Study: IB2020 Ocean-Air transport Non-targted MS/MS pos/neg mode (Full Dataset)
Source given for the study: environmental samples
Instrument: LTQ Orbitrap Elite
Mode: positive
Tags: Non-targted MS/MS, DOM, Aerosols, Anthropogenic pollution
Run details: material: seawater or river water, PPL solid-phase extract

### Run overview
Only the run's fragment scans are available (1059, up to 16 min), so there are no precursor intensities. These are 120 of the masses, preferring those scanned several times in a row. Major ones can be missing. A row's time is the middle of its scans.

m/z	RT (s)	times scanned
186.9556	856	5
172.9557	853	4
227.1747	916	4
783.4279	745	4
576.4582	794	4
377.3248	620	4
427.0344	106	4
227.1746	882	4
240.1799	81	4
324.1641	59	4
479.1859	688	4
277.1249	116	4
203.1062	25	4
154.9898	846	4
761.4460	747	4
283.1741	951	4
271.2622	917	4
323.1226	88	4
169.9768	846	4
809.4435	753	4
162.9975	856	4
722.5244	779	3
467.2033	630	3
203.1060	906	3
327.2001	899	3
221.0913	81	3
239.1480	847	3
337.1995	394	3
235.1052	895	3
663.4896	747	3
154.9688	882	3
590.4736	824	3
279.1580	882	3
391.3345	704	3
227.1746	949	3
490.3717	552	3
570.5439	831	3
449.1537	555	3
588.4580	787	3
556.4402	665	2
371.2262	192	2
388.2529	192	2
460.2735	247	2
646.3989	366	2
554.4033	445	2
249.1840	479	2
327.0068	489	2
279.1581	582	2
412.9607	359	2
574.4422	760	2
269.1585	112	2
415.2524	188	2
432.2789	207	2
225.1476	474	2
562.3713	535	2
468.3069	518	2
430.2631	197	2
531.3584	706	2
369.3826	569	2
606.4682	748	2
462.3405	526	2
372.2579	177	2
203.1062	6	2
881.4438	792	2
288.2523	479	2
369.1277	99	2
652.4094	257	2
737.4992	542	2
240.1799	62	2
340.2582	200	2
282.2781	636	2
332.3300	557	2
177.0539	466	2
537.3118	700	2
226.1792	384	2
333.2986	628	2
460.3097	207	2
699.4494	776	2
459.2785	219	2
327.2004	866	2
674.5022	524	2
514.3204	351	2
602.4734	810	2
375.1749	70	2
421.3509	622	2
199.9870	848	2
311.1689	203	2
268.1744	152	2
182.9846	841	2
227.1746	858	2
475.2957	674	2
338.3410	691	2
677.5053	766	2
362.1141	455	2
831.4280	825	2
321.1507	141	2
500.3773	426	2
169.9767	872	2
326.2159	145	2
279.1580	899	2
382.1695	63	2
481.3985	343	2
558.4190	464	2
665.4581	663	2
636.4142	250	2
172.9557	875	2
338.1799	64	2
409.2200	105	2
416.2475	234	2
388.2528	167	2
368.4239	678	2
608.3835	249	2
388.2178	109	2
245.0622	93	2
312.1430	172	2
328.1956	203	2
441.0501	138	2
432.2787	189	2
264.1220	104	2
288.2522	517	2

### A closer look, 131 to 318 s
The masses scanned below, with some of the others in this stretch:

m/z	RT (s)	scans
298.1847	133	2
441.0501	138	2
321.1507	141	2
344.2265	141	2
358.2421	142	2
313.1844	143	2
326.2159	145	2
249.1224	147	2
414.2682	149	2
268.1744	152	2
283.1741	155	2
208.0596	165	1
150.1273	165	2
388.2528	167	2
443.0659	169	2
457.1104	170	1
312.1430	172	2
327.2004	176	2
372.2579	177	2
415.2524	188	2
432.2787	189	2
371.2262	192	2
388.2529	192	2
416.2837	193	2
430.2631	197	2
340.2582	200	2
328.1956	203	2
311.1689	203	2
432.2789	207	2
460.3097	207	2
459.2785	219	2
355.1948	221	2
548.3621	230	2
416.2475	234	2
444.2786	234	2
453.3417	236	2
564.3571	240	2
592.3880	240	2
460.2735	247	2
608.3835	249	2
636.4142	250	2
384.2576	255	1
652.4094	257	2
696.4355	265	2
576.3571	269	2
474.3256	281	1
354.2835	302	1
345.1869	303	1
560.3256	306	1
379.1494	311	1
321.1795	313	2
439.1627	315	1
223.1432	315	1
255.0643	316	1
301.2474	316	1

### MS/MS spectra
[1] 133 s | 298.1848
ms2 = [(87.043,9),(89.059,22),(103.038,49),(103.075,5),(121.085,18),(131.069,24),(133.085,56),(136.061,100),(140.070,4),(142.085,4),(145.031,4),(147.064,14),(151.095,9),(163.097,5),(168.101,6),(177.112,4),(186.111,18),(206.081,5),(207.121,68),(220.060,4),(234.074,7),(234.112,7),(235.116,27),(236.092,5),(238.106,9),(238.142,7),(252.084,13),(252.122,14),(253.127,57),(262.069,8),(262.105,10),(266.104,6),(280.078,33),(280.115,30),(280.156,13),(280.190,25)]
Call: C12H28NO7+; most likely C12H24O7 as [M+NH4]+. No structure assigned. Confidence 0.79.
Ranked candidates for C12H24O7 [M+NH4]+: 26% CCOC(=O)COCCOCCOCCOCCO; 74% other
Peak formulas, by exact mass: m/z 87.043 C4H7O2+; m/z 89.059 C4H9O2+; m/z 103.038 C4H7O3+; m/z 103.075 C5H11O2+; m/z 121.085 C5H13O3+; m/z 131.069 C6H11O3+; m/z 133.085 C6H13O3+; m/z 147.064 C6H11O4+; m/z 151.095 C6H15O4+; m/z 168.101 C9H14NO2+; m/z 186.111 C9H16NO3+; m/z 207.121 C9H19O5+; m/z 235.116 C10H19O6+; m/z 253.127 C10H21O7+

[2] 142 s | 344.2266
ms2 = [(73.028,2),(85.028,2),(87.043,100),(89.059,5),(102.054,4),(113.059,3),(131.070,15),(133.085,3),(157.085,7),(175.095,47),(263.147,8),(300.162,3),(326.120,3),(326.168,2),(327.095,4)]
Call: Likely heptaethylene glycol, OCCOCCOCCOCCOCCOCCOCCO (C14H30O8, [M+NH4]+). Confidence 0.80. Class: Organooxygen compounds.
Ranked candidates for C14H30O8 [M+NH4]+: 80% heptaethylene glycol, OCCOCCOCCOCCOCCOCCOCCO; 20% other
Peak formulas, by exact mass: m/z 87.043 C4H7O2+; m/z 89.059 C4H9O2+ (*CCOCCO); m/z 131.070 C6H11O3+; m/z 157.085 C8H13O3+; m/z 175.095 C8H15O4+; m/z 263.147 C12H23O6+

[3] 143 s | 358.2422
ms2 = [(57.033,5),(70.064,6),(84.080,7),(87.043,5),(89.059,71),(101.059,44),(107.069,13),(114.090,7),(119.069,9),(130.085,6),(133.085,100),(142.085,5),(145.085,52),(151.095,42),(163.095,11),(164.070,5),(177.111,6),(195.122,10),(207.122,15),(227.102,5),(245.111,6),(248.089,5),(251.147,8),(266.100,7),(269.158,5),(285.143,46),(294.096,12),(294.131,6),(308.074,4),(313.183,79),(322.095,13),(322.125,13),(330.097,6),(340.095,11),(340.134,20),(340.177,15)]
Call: C15H36NO8+; most likely C15H32O8 as [M+NH4]+. No structure assigned. Confidence 0.82.
Peak formulas, by exact mass: m/z 57.033 C3H5O+; m/z 87.043 C4H7O2+; m/z 89.059 C4H9O2+; m/z 101.059 C5H9O2+; m/z 107.069 C4H11O3+; m/z 119.069 C5H11O3+; m/z 133.085 C6H13O3+; m/z 145.085 C7H13O3+; m/z 151.095 C6H15O4+; m/z 163.095 C7H15O4+; m/z 164.070 C9H10NO2+; m/z 177.111 C8H17O4+; m/z 195.122 C8H19O5+; m/z 269.158 C11H25O7+; m/z 313.183 C13H29O8+

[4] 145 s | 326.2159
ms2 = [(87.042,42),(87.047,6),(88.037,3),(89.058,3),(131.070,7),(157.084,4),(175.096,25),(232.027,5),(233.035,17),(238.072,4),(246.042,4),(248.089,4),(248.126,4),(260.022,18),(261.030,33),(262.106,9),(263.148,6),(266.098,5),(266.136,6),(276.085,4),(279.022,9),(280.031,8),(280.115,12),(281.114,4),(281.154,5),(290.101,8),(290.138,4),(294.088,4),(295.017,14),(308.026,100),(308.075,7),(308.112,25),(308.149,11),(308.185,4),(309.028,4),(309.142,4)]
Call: C14H32NO7+; most likely C14H28O7 as [M+NH4]+. No structure assigned.

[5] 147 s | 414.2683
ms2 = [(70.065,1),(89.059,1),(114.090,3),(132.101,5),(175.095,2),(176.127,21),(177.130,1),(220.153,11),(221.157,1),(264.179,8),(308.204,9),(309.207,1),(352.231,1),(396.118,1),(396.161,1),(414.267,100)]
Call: C18H40NO9+; most likely C18H39NO9 as [M+H]+. No structure assigned. Confidence 0.82.
Ranked candidates for C18H39NO9 [M+H]+: 19% OCCOCCOCCNCCOCCOCCOCCOCCOCCO; 11% OCCOCCOCCN(CCOCCOCCO)CCOCCOCCO; 3% OCCOCCOCCOCCOCCN(CCOCCO)CCOCCO (in silico); 67% other
Peak formulas, by exact mass: m/z 114.090 C6H12NO+; m/z 132.101 C6H14NO2+; m/z 175.095 C8H15O4+; m/z 176.127 C8H18NO3+; m/z 220.153 C10H22NO4+; m/z 264.179 C12H26NO5+; m/z 308.204 C14H30NO6+; m/z 352.231 C16H34NO7+; m/z 414.267 C18H40NO9+ (precursor)

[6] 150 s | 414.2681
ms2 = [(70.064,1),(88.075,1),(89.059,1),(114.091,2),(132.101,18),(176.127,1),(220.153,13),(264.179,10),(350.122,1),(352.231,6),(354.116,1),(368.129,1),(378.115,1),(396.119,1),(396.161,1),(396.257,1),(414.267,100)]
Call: Ion formula C18H40NO9+; adduct and structure open. Confidence 0.93.
Peak formulas, by exact mass: m/z 70.064 C4H8N+; m/z 88.075 C4H10NO+; m/z 114.091 C6H12NO+; m/z 132.101 C6H14NO2+; m/z 176.127 C8H18NO3+; m/z 220.153 C10H22NO4+; m/z 264.179 C12H26NO5+; m/z 352.231 C16H34NO7+; m/z 414.267 C18H40NO9+ (precursor)

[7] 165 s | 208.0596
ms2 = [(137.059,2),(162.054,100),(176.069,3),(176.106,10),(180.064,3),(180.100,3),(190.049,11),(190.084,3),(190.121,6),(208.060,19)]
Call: C10H10NO4+; most likely C10H9NO4 as [M+H]+. No structure assigned. Confidence 0.94.
Ranked candidates for C10H9NO4 [M+H]+: 8% 2-(6-hydroxy-2-oxo-1,3-dihydroindol-3-yl)acetic acid, O=C(O)CC1C(=O)Nc2cc(O)ccc21; 7% 2-(7-hydroxy-2-oxo-1,3-dihydroindol-3-yl)acetic acid, O=C(O)CC1C(=O)Nc2c(O)cccc21; 5% 2-(5-hydroxy-2-oxo-1,3-dihydroindol-3-yl)acetic acid, O=C(O)CC1C(=O)Nc2ccc(O)cc21 (in silico); 80% other
Peak formulas, by exact mass: m/z 162.054 C9H8NO2+; m/z 190.049 C10H8NO3+; m/z 208.060 C10H10NO4+ (precursor)

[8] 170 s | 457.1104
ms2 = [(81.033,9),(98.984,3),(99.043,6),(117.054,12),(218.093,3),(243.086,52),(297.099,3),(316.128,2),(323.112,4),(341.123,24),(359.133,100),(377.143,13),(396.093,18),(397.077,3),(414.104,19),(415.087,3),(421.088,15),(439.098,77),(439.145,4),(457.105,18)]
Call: Level 2: flavin mononucleotide | C17H21N4O9P | [M+H]+ | Cc1cc2nc3c(O)nc(=O)nc-3n(CC(O)C(O)C(O)COP(=O)(O)O)c2cc1C.
Peak formulas, by exact mass: m/z 81.033 C5H5O+; m/z 117.054 C5H9O3+; m/z 243.086 C12H11N4O2+ (*n1c2nc(=O)nc(O)c-2nc2cc(C)c(C)cc21); m/z 297.099 C13H18N2O4P+; m/z 359.133 C17H19N4O5+ (*CC(O)C(O)C(O)Cn1c2nc(=O)nc(O)c-2nc2cc(C)c(C)cc21); m/z 396.093 C16H19N3O7P+; m/z 439.098 C17H20N4O8P+; m/z 457.105 C17H22N4O9P+ (precursor)

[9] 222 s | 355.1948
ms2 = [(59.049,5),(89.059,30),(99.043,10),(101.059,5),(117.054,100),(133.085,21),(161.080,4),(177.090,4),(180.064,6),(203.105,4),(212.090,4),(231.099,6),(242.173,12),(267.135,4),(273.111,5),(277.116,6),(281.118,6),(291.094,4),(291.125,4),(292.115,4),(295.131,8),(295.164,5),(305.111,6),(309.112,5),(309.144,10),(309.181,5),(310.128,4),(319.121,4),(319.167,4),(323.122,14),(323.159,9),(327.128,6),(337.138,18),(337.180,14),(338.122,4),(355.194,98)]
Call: C15H31O9+; most likely C15H30O9 as [M+H]+. No structure assigned. Confidence 0.94.
Ranked candidates for C15H30O9 [M+H]+: 38% COC(=O)COCCOCCOCCOCCOCCOCCO; 13% O=C(O)CCOCCOCCOCCOCCOCCOCCO; 49% other
Peak formulas, by exact mass: m/z 59.049 C3H7O+; m/z 89.059 C4H9O2+; m/z 99.043 C5H7O2+; m/z 101.059 C5H9O2+; m/z 117.054 C5H9O3+; m/z 133.085 C6H13O3+; m/z 161.080 C7H13O4+; m/z 355.194 C15H31O9+ (precursor)

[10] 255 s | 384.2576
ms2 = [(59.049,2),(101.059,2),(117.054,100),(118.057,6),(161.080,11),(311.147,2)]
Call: C17H38NO8+; most likely C17H34O8 as [M+NH4]+. No structure assigned. Confidence 0.99. Class: Carboxylic acids and derivatives.
Peak formulas, by exact mass: m/z 117.054 C5H9O3+; m/z 161.080 C7H13O4+

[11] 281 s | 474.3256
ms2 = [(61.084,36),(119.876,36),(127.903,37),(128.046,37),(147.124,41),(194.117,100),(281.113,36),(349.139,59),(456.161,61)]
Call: Ion formula C21H48NO10+; adduct and structure open. This scan alone may not settle the call.

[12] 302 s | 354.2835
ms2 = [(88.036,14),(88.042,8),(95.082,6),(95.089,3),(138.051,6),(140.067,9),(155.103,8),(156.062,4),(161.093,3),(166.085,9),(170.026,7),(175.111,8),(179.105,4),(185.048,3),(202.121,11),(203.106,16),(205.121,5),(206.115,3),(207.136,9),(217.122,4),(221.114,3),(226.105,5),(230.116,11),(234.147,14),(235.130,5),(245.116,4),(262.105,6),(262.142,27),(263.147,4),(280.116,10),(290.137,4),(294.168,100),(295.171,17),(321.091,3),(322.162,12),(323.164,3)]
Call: Ion formula C17H40NO6+; adduct and structure open. This scan alone may not settle the call. Much of the strong signal is not assigned to this ion.

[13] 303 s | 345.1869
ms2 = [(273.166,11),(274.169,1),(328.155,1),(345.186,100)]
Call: Best ion formula, uncertain: C15H30NaO7+. Confidence 0.80.
Peak formulas, by exact mass: m/z 273.166 C12H26NaO5+; m/z 345.186 C15H30NaO7+ (precursor)

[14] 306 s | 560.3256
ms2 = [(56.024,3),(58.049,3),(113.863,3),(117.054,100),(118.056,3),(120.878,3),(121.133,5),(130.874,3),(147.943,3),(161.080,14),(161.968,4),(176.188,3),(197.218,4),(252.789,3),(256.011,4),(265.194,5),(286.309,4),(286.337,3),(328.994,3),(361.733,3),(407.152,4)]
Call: C24H50NO13+; most likely C24H46O13 as [M+NH4]+. No structure assigned. This scan alone may not settle the call. Confidence 0.92.
Ranked candidates for C24H46O13 [M+NH4]+: 9% CCOC(=O)CCOCCOCCOCCOCCOCCOCCOCCOCCOCC(=O)OC; 4% COC(=O)CCCOCCOCCOCCOCCOCCOCCOCCOCCOCC(=O)OC (in silico); 3% COC(=O)COCCOCCOCCOCCOCCOCCOCCOCCOCCOCC(C)=O (in silico); 84% other
Peak formulas, by exact mass: m/z 117.054 C5H9O3+; m/z 161.080 C7H13O4+; m/z 265.194 C20H25+

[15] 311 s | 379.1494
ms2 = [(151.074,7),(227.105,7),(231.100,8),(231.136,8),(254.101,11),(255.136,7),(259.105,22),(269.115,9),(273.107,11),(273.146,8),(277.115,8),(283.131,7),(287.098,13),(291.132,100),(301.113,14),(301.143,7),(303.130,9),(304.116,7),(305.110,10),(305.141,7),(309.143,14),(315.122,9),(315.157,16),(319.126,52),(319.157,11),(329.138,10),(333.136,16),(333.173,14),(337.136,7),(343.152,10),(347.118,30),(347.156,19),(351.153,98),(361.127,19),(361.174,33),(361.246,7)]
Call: Best ion formula, uncertain: C18H23N2O7+. Confidence 0.82.
Peak formulas, by exact mass: m/z 151.074 C9H11O2+; m/z 227.105 C15H15O2+; m/z 231.100 C14H15O3+; m/z 231.136 C15H19O2+; m/z 254.101 C12H16NO5+; m/z 255.136 C17H19O2+; m/z 259.105 C14H15N2O3+; m/z 269.115 C17H17O3+; m/z 273.146 C17H21O3+; m/z 287.098 C12H17NO7+•; m/z 291.132 C15H19N2O4+; m/z 301.113 C13H19NO7+•; m/z 304.116 C16H18NO5+; m/z 309.143 C15H21N2O5+; m/z 319.126 C16H19N2O5+; m/z 351.153 C17H23N2O6+

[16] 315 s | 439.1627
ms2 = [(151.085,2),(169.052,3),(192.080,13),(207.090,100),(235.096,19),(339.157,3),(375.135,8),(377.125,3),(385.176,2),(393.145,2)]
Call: [M+H]+ of C22H23ClN6O2; a weak lead is CC(O)CCc1nc(Cl)c(CO)n1Cc1ccc(-c2ccccc2-c2nn[nH]n2)cc1 or something close to it. Confidence 0.52.
Ranked candidates for C22H23ClN6O2 [M+H]+: 41% CC(O)CCc1nc(Cl)c(CO)n1Cc1ccc(-c2ccccc2-c2nn[nH]n2)cc1; 6% CCCC(O)c1nc(Cl)c(CO)n1Cc1ccc(-c2ccccc2-c2nn[nH]n2)cc1; 53% other
Peak formulas, by exact mass: m/z 192.080 C14H10N+; m/z 207.090 C14H11N2+; m/z 235.096 C14H11N4+

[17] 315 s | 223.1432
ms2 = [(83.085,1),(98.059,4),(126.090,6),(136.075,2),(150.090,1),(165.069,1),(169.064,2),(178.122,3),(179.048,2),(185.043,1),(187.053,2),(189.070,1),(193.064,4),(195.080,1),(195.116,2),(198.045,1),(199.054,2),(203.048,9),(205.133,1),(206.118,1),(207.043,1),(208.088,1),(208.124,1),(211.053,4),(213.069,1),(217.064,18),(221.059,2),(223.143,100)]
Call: Best ion formula, uncertain: C12H19N2O2+. This ion alone may not settle the call.

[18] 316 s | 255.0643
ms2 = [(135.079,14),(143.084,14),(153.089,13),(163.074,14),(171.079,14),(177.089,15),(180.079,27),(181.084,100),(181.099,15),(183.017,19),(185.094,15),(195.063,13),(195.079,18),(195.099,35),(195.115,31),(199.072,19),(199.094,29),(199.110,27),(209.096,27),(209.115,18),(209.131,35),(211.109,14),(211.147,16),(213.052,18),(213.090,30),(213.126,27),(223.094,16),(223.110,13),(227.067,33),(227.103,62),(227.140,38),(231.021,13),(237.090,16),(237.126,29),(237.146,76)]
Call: Reads as calcium adduct ion (CaC9H15N2O4+). Confidence 0.50.

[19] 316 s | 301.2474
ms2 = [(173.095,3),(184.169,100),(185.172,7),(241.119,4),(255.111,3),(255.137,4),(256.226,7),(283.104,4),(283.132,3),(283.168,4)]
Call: Best ion formula, uncertain: C16H33N2O3+. Confidence 0.78.
Peak formulas, by exact mass: m/z 184.169 C11H22NO+; m/z 256.226 C15H30NO2+

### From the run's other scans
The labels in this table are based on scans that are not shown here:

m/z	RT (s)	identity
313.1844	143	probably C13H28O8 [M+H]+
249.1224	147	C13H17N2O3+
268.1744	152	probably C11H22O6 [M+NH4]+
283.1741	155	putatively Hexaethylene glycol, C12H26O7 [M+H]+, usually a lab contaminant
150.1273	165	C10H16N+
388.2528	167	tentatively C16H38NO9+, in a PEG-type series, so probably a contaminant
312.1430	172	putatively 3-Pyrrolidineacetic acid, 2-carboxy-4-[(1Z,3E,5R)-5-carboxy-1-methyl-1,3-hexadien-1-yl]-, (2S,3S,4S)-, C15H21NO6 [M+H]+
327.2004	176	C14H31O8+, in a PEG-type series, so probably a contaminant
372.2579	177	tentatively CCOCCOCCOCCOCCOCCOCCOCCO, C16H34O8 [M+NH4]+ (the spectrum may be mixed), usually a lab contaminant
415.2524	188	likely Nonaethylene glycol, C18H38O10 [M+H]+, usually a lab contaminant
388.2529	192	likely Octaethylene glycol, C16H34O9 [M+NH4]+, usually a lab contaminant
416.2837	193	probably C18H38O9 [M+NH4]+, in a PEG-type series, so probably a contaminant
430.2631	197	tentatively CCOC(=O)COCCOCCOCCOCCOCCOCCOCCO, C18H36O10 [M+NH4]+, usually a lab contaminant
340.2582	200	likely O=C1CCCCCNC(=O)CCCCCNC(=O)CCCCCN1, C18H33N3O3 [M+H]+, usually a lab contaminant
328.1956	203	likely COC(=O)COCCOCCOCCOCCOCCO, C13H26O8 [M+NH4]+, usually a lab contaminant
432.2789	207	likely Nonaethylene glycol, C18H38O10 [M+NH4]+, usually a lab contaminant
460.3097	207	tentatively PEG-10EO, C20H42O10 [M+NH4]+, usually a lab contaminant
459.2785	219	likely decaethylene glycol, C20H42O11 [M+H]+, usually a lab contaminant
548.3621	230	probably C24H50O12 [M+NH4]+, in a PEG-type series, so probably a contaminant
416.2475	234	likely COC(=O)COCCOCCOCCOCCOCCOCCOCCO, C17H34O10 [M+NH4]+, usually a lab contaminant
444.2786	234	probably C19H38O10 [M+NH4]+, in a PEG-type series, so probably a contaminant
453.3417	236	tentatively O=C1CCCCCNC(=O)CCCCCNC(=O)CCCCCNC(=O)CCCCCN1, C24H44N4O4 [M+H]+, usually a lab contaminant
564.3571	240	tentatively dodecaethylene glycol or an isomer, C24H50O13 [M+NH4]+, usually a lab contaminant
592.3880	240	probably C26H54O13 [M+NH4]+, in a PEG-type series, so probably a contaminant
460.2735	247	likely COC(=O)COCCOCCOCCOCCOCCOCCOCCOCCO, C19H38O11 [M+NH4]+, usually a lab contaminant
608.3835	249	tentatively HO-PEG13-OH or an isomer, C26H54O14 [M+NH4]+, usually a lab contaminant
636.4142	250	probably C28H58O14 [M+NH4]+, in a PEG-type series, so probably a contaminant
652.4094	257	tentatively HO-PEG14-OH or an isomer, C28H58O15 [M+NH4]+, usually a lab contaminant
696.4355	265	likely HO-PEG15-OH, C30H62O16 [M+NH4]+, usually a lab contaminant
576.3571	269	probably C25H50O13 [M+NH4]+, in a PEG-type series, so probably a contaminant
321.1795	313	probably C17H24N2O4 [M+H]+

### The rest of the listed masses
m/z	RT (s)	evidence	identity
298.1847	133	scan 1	probably C12H24O7 [M+NH4]+, in a PEG-type series, so probably a contaminant
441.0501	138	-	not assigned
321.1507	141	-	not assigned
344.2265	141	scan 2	likely heptaethylene glycol, C14H30O8 [M+NH4]+, usually a lab contaminant
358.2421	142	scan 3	probably C15H32O8 [M+NH4]+
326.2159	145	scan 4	probably C14H28O7 [M+NH4]+
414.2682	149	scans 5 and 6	probably C18H39NO9 [M+H]+
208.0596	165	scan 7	probably C10H9NO4 [M+H]+
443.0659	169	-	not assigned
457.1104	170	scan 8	putatively flavin mononucleotide, C17H21N4O9P [M+H]+
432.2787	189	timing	probably [M+NH4]+ of the molecule that gives 415.2524 (likely Nonaethylene glycol), usually a lab contaminant
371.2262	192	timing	probably [M+H]+ of the molecule that gives 388.2529 (likely Octaethylene glycol), usually a lab contaminant
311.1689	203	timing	probably [M+H]+ of the molecule that gives 328.1956 (likely COC(=O)COCCOCCOCCOCCOCCO), usually a lab contaminant
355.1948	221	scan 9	probably C15H30O9 [M+H]+
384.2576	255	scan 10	probably C17H34O8 [M+NH4]+
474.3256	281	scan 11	probably C21H48NO10+
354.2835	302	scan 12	probably C17H40NO6+ (the spectrum may be mixed)
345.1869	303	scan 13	tentatively C15H30NaO7+
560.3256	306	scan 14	probably C24H46O13 [M+NH4]+
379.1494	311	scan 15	tentatively C18H23N2O7+
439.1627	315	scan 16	tentatively CC(O)CCc1nc(Cl)c(CO)n1Cc1ccc(-c2ccccc2-c2nn[nH]n2)cc1 or an isomer, C22H23ClN6O2 [M+H]+
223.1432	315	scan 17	tentatively C12H19N2O2+
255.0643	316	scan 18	probably a calcium adduct ion
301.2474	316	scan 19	tentatively C16H33N2O3+

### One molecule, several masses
- At 188 s, 2 masses probably come from one molecule, likely Nonaethylene glycol (C18H38O10), usually a lab contaminant: 415.2524 [M+H]+ and 432.2787 [M+NH4]+.
- At 192 s, 2 masses probably come from one molecule, likely Octaethylene glycol (C16H34O9), usually a lab contaminant: 388.2529 [M+NH4]+ and 371.2262 [M+H]+.
- At 203 s, 2 masses probably come from one molecule, likely COC(=O)COCCOCCOCCOCCOCCO (C13H26O8), usually a lab contaminant: 328.1956 [M+NH4]+ and 311.1689 [M+H]+.